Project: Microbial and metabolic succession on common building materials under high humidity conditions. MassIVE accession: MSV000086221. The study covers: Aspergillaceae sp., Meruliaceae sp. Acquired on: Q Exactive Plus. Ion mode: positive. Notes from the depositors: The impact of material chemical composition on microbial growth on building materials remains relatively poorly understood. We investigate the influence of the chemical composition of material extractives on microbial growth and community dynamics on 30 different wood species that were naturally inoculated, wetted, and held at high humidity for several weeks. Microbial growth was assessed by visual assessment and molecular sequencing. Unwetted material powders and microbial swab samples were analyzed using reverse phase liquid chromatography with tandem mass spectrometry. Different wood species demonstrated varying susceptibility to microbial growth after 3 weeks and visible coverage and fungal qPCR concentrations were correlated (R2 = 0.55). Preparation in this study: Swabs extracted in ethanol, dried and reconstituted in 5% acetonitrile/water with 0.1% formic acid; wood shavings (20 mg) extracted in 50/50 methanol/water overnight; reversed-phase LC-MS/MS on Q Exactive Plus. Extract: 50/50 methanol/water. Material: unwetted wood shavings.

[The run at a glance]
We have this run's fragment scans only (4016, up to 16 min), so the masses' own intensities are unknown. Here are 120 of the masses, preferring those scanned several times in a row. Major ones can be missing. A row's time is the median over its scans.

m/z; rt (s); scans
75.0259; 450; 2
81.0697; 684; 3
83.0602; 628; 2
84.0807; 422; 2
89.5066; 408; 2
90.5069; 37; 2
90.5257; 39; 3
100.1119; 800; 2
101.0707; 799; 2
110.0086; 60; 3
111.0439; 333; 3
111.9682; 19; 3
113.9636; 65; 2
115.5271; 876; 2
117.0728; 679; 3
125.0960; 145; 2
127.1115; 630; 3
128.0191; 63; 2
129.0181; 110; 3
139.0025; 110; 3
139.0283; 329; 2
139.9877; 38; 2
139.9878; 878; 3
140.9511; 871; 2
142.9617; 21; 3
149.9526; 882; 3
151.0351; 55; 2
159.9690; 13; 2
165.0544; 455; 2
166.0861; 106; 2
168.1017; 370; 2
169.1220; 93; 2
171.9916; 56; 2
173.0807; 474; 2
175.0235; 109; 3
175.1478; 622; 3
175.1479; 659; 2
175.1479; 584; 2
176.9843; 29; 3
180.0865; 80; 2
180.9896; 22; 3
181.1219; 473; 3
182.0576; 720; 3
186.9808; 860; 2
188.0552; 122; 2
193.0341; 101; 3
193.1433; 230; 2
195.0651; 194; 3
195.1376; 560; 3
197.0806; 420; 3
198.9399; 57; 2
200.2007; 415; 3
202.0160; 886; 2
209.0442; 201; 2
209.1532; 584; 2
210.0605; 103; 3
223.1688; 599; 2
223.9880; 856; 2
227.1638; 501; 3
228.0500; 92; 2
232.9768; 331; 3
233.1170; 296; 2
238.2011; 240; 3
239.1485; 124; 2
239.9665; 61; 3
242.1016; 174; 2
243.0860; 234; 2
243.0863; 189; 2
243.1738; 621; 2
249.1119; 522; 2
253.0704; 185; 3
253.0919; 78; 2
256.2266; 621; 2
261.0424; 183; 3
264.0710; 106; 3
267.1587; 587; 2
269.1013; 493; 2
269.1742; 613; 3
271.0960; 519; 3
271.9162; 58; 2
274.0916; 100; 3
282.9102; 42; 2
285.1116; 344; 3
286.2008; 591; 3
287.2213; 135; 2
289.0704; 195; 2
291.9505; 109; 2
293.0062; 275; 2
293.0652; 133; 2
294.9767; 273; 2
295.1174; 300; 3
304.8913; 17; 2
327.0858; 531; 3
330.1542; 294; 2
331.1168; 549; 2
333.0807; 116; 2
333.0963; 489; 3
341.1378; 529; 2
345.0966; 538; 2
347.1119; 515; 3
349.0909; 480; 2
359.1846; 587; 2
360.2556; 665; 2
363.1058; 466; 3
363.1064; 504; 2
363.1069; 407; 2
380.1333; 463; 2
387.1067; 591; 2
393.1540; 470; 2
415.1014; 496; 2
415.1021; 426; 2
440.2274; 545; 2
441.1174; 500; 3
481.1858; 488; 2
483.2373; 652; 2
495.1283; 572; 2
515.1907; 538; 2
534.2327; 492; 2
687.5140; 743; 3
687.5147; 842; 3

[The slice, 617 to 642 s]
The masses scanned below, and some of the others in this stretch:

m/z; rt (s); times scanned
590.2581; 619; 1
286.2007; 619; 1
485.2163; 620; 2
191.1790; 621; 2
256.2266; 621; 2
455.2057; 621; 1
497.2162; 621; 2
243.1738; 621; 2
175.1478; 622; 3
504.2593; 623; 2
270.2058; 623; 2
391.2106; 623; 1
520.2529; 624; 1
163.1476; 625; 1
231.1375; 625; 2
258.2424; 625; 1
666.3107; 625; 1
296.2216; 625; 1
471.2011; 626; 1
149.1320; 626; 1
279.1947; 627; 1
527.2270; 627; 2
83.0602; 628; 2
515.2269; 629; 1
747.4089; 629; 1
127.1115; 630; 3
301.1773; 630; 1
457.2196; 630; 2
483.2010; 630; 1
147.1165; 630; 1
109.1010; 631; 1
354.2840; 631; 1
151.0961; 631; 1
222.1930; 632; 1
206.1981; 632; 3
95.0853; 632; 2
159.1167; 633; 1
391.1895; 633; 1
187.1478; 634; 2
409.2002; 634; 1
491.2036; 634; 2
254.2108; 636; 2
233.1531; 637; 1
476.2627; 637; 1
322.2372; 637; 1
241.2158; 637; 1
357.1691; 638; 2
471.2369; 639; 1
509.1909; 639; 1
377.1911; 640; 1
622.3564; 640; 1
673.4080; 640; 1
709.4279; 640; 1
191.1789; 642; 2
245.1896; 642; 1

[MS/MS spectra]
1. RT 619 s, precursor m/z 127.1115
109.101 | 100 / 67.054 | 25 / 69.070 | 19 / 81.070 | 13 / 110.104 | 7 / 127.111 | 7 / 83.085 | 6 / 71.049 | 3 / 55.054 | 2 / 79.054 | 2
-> Assigned product ions: 109.101 C8H13+, 83.085 C6H11+, 81.070 C6H9+, 69.070 C5H9+, 67.054 C5H7+. Ion formula C8H15O+; adduct and structure open. Estimated probability 1.00.

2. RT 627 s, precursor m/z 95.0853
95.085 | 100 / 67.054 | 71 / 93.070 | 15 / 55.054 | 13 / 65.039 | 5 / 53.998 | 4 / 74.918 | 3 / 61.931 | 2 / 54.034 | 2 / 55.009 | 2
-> Ion formula C7H11+; adduct and structure open. Estimated probability 1.00.

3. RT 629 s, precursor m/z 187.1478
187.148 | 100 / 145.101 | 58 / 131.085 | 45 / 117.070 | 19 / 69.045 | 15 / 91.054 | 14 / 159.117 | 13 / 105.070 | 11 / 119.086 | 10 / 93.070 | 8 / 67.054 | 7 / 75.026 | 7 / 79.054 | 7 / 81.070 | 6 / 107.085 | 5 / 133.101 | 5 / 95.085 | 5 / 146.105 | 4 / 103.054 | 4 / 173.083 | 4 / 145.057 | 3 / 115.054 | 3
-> Peaks explained: 159.117 C12H15+, 145.101 C11H13+, 131.085 C10H11+, 117.070 C9H9+, 105.070 C8H9+, 91.054 C7H7+. Ion formula C14H19+; adduct and structure open. Estimated probability 0.99.

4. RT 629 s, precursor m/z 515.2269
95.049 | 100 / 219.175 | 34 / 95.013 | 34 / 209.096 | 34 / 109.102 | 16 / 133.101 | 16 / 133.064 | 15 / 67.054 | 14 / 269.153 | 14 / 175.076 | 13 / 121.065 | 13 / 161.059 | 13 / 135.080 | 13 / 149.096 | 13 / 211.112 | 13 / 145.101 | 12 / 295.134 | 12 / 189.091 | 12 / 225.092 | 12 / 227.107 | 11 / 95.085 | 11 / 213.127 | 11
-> Assigned ions: 219.175 C15H23O+, 209.096 C15H13O+, 95.049 C6H7O+, 95.013 C5H3O2+. Tentative composition C28H35O9+. Estimated probability 0.80.

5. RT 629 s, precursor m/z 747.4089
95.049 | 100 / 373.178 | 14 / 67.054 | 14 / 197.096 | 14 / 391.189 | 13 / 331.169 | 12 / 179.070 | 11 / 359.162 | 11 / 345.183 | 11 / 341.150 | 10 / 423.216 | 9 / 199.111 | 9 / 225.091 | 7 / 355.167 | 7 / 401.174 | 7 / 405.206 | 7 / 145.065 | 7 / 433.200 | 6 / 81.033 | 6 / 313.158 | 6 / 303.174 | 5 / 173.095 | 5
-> Small ions: 95.049 C6H7O+, 81.033 C5H5O+, 67.054 C5H7+.

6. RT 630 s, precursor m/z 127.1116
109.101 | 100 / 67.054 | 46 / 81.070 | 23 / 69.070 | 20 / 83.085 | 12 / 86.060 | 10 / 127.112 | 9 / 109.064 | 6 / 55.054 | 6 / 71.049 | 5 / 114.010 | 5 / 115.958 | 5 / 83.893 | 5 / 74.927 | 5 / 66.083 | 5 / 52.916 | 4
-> Ion C8H15O+, likely [M+H]+ of C8H14O; structure open. Estimated probability 0.92. Class: Organooxygen compounds.
Candidates for C8H14O [M+H]+, with the chance of each: sulcatone, CC(=O)CCC=C(C)C: 33%; 5-Octen-2-one, CCC=CCCC(C)=O: 5%; 3,5-dimethylcyclohexanone, CC1CC(=O)CC(C)C1: 4%; 5-Methyl-5-hepten-2-one, CC=C(C)CCC(C)=O: 3%; none of these: 55%

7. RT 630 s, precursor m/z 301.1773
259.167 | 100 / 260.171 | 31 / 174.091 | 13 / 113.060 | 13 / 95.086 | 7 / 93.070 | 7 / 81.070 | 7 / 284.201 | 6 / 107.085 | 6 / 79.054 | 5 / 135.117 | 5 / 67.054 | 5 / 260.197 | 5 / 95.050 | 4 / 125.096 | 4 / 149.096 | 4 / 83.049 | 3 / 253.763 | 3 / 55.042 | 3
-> Mass differences fit C2H2O to 259.167. Ion C17H26NaO3+, likely [M+Na]+ of C17H26O3; structure open. Another ion of the same compound would help confirm this. Estimated probability 0.78.

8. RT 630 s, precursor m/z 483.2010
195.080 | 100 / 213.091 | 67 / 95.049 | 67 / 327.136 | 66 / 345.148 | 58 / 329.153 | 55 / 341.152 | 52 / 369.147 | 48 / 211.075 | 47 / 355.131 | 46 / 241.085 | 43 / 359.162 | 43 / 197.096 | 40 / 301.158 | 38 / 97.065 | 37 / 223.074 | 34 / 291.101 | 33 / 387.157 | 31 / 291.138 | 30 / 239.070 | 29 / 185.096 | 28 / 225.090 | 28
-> Ranked ion formulas (unconfirmed): C27H31O8+, score 0.86. Under C27H31O8+: peaks explained: 213.091 C14H13O2+, 195.080 C14H11O+, 95.049 C6H7O+.

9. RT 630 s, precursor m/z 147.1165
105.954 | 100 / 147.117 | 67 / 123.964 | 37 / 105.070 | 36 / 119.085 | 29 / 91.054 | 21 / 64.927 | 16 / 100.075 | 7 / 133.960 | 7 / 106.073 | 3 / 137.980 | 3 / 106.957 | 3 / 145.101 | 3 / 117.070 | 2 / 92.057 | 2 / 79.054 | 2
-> Mass differences fit C2H4 to 119.085, C3H6 to 105.070, C4H8 to 91.054. Assigned ions: 119.085 C9H11+, 105.070 C8H9+. Tentative composition C11H15+.

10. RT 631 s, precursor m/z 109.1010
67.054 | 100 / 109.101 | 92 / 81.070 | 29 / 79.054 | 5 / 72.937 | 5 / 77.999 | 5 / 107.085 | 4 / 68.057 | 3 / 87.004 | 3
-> Assigned ions: 81.070 C6H9+, 79.054 C6H7+, 67.054 C5H7+. Ion formula C8H13+; adduct and structure open. Estimated probability 1.00.

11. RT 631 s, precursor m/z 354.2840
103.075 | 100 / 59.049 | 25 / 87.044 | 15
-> Ion C17H40NO6+, likely [M+NH4]+ of C17H36O6; structure open. Estimated probability 0.95.
Candidates for C17H36O6 [M+NH4]+, with the chance of each: CCCCOCCOCCOCOCCOCCOCCCC: 42%; none of these: 58%

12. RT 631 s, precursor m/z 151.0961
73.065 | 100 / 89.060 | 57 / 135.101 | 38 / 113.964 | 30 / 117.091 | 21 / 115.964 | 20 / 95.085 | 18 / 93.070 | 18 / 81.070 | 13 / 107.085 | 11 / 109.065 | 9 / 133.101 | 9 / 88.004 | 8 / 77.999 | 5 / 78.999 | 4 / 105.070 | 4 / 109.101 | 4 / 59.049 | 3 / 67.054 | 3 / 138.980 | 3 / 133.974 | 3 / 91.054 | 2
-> Peaks explained: 89.060 C4H9O2+, 73.065 C4H9O+. Ion C6H15O4+, likely [M+H]+ of C6H14O4; structure open.

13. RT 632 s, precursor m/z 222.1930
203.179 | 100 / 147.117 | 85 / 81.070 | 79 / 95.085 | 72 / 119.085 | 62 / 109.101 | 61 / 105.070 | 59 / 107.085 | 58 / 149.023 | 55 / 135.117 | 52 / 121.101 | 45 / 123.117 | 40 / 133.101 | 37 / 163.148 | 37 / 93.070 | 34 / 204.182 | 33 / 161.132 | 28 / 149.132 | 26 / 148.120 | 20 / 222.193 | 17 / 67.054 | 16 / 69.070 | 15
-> Small ions: 69.070 C5H9+.

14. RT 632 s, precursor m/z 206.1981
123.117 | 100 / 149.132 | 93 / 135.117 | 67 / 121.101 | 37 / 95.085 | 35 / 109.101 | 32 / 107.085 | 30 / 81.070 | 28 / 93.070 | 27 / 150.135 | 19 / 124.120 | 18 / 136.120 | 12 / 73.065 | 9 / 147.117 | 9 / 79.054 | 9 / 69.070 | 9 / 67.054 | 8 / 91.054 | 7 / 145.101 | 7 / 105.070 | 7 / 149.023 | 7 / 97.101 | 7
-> Unknown.

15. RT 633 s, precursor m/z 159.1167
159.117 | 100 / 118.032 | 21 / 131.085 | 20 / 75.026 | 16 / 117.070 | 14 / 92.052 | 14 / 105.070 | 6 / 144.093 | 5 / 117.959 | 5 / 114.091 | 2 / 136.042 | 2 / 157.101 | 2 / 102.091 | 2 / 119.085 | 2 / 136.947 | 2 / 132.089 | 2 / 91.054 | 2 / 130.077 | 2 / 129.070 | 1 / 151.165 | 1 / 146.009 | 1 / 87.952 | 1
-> Mass differences fit C2H4 to 131.085, C3H6 to 117.070. Ion formula C12H15+; adduct and structure open. This scan alone may not settle the call.

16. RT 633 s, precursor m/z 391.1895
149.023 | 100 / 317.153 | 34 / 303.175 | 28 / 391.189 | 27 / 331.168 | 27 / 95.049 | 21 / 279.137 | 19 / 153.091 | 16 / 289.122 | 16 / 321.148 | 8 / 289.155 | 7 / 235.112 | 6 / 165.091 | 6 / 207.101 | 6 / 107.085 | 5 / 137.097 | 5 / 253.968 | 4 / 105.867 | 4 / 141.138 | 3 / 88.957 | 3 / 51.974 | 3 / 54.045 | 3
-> Mass differences fit C2H4O2 to 331.168. Fragment formulas: 331.168 C23H23O2+, 317.153 C22H21O2+, 303.175 C22H23O+, 149.023 C8H5O3+. Tentative composition C25H27O4+. Estimated probability 0.66.

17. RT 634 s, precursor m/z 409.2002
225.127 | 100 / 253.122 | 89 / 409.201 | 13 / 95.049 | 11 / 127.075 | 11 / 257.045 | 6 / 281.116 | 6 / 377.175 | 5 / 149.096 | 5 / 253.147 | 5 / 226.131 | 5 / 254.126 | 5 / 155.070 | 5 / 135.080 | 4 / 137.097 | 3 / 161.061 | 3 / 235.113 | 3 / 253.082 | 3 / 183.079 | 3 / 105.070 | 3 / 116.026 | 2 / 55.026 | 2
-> Ion C25H29O5+, likely [M+H]+ of C25H28O5; structure open. Estimated probability 0.72.
Candidates for C25H28O5 [M+H]+, with the chance of each: Cc1cc(CO)c(O)c(Cc2cc(C)cc(Cc3cc(C)cc(CO)c3O)c2O)c1: 35%; Cc1cc(Cc2cc(C)c(O)c(CO)c2)c(O)c(Cc2cc(C)c(O)c(CO)c2)c1: 6%; Cc1cc(Cc2cc(C)c(O)c(Cc3cc(C)c(O)c(CO)c3)c2)cc(CO)c1O: 5%; none of these: 54%

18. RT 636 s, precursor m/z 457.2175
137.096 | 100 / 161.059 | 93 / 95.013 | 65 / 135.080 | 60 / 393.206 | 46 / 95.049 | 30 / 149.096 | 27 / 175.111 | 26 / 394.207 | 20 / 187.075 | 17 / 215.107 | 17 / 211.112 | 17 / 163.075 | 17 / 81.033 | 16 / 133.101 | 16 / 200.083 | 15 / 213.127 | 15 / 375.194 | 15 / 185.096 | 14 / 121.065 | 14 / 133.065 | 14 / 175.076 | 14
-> Ranked ion formulas (unconfirmed): C21H33N2O9+, score 0.51. Under C21H33N2O9+: fragments: 161.059 C10H9O2+, 137.096 C9H13O+, 135.080 C9H11O+, 95.013 C5H3O2+.

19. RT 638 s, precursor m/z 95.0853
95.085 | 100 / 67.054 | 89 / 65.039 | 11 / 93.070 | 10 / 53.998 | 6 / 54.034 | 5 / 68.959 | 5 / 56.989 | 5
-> Assigned ions: 67.054 C5H7+, 65.039 C5H5+. Ion formula C7H11+; adduct and structure open. Estimated probability 0.90.

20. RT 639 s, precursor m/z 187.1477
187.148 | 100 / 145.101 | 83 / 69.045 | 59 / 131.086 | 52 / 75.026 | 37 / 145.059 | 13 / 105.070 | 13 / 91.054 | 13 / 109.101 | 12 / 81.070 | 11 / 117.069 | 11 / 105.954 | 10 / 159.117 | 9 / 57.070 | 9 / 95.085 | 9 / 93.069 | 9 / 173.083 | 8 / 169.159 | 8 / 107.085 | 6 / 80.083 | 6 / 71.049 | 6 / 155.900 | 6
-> Mass differences fit C2H4 to 159.117, C3H6 to 145.101, C4H8 to 131.086, C6H6 to 109.101. Ion formula C14H19+; adduct and structure open. This scan alone may not settle the call. Estimated probability 0.97.

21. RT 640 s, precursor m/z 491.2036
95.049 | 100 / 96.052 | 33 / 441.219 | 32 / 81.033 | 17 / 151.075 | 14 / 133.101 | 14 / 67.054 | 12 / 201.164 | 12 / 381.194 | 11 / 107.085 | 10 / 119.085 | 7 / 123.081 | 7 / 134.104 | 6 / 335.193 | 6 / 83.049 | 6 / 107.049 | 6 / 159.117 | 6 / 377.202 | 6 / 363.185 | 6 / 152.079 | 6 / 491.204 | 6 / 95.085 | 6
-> Tentative composition C27H32NaO7+. Another ion of the same compound would help confirm this. Estimated probability 0.85.

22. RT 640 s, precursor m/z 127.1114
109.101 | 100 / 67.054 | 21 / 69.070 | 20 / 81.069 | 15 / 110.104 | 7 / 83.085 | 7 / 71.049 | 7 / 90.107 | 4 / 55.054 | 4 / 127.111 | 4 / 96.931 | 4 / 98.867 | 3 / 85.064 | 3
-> Assigned product ions: 109.101 C8H13+, 83.085 C6H11+, 81.069 C6H9+, 71.049 C4H7O+, 69.070 C5H9+, 67.054 C5H7+. Ion formula C8H15O+; adduct and structure open. Estimated probability 1.00.

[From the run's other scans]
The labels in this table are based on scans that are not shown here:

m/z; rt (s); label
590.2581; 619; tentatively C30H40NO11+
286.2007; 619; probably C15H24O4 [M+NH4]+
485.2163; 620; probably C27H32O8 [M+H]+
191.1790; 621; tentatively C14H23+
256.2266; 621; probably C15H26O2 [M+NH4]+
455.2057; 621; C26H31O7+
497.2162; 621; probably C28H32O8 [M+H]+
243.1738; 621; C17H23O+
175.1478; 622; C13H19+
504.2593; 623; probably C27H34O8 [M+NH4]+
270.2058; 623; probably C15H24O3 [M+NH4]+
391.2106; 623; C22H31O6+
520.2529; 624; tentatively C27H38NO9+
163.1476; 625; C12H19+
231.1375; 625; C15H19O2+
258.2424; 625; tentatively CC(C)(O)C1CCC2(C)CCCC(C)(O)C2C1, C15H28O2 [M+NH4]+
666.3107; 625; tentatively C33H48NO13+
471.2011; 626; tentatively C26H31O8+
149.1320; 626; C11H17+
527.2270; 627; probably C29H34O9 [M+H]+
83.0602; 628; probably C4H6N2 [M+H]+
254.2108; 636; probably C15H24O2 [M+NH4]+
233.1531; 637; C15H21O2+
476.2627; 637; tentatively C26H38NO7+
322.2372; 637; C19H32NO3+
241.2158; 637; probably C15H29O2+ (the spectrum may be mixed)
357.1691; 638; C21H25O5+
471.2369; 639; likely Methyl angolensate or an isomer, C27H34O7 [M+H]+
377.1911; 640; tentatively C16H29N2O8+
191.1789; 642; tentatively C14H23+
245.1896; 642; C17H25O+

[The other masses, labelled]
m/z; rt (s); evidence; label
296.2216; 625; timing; probably [M+NH4]+ of the molecule that gives 301.1773 (C17H26O3)
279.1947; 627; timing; probably [M+H]+ of the molecule that gives 301.1773 (C17H26O3)
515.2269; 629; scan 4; tentatively C28H35O9+
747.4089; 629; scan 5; no label
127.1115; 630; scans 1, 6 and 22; probably C8H14O [M+H]+
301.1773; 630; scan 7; probably C17H26O3 [M+Na]+
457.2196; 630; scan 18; no label
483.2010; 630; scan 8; no label
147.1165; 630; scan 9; tentatively C11H15+
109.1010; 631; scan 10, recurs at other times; C8H13+ (perhaps background, or a peak's tail)
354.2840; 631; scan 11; probably C17H36O6 [M+NH4]+
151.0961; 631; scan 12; probably C6H14O4 [M+H]+
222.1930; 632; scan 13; no label
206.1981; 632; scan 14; no label
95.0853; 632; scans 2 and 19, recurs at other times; C7H11+ (perhaps background, or a peak's tail)
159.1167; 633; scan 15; probably C12H15+
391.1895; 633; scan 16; tentatively C25H27O4+
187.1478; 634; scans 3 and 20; C14H19+
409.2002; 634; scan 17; probably C25H28O5 [M+H]+
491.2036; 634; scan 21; tentatively C27H32NaO7+
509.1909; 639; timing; probably [M+K]+ of the molecule that gives 471.2369 (likely Methyl angolensate or an isomer)
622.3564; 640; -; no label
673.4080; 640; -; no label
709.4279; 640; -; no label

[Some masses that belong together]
- At 630 s, 3 masses probably come from one molecule, C17H26O3: 301.1773 [M+Na]+, 279.1947 [M+H]+ and 296.2216 [M+NH4]+.
- At 639 s, 2 masses probably come from one molecule, likely Methyl angolensate or an isomer (C27H34O7): 471.2369 [M+H]+ and 509.1909 [M+K]+.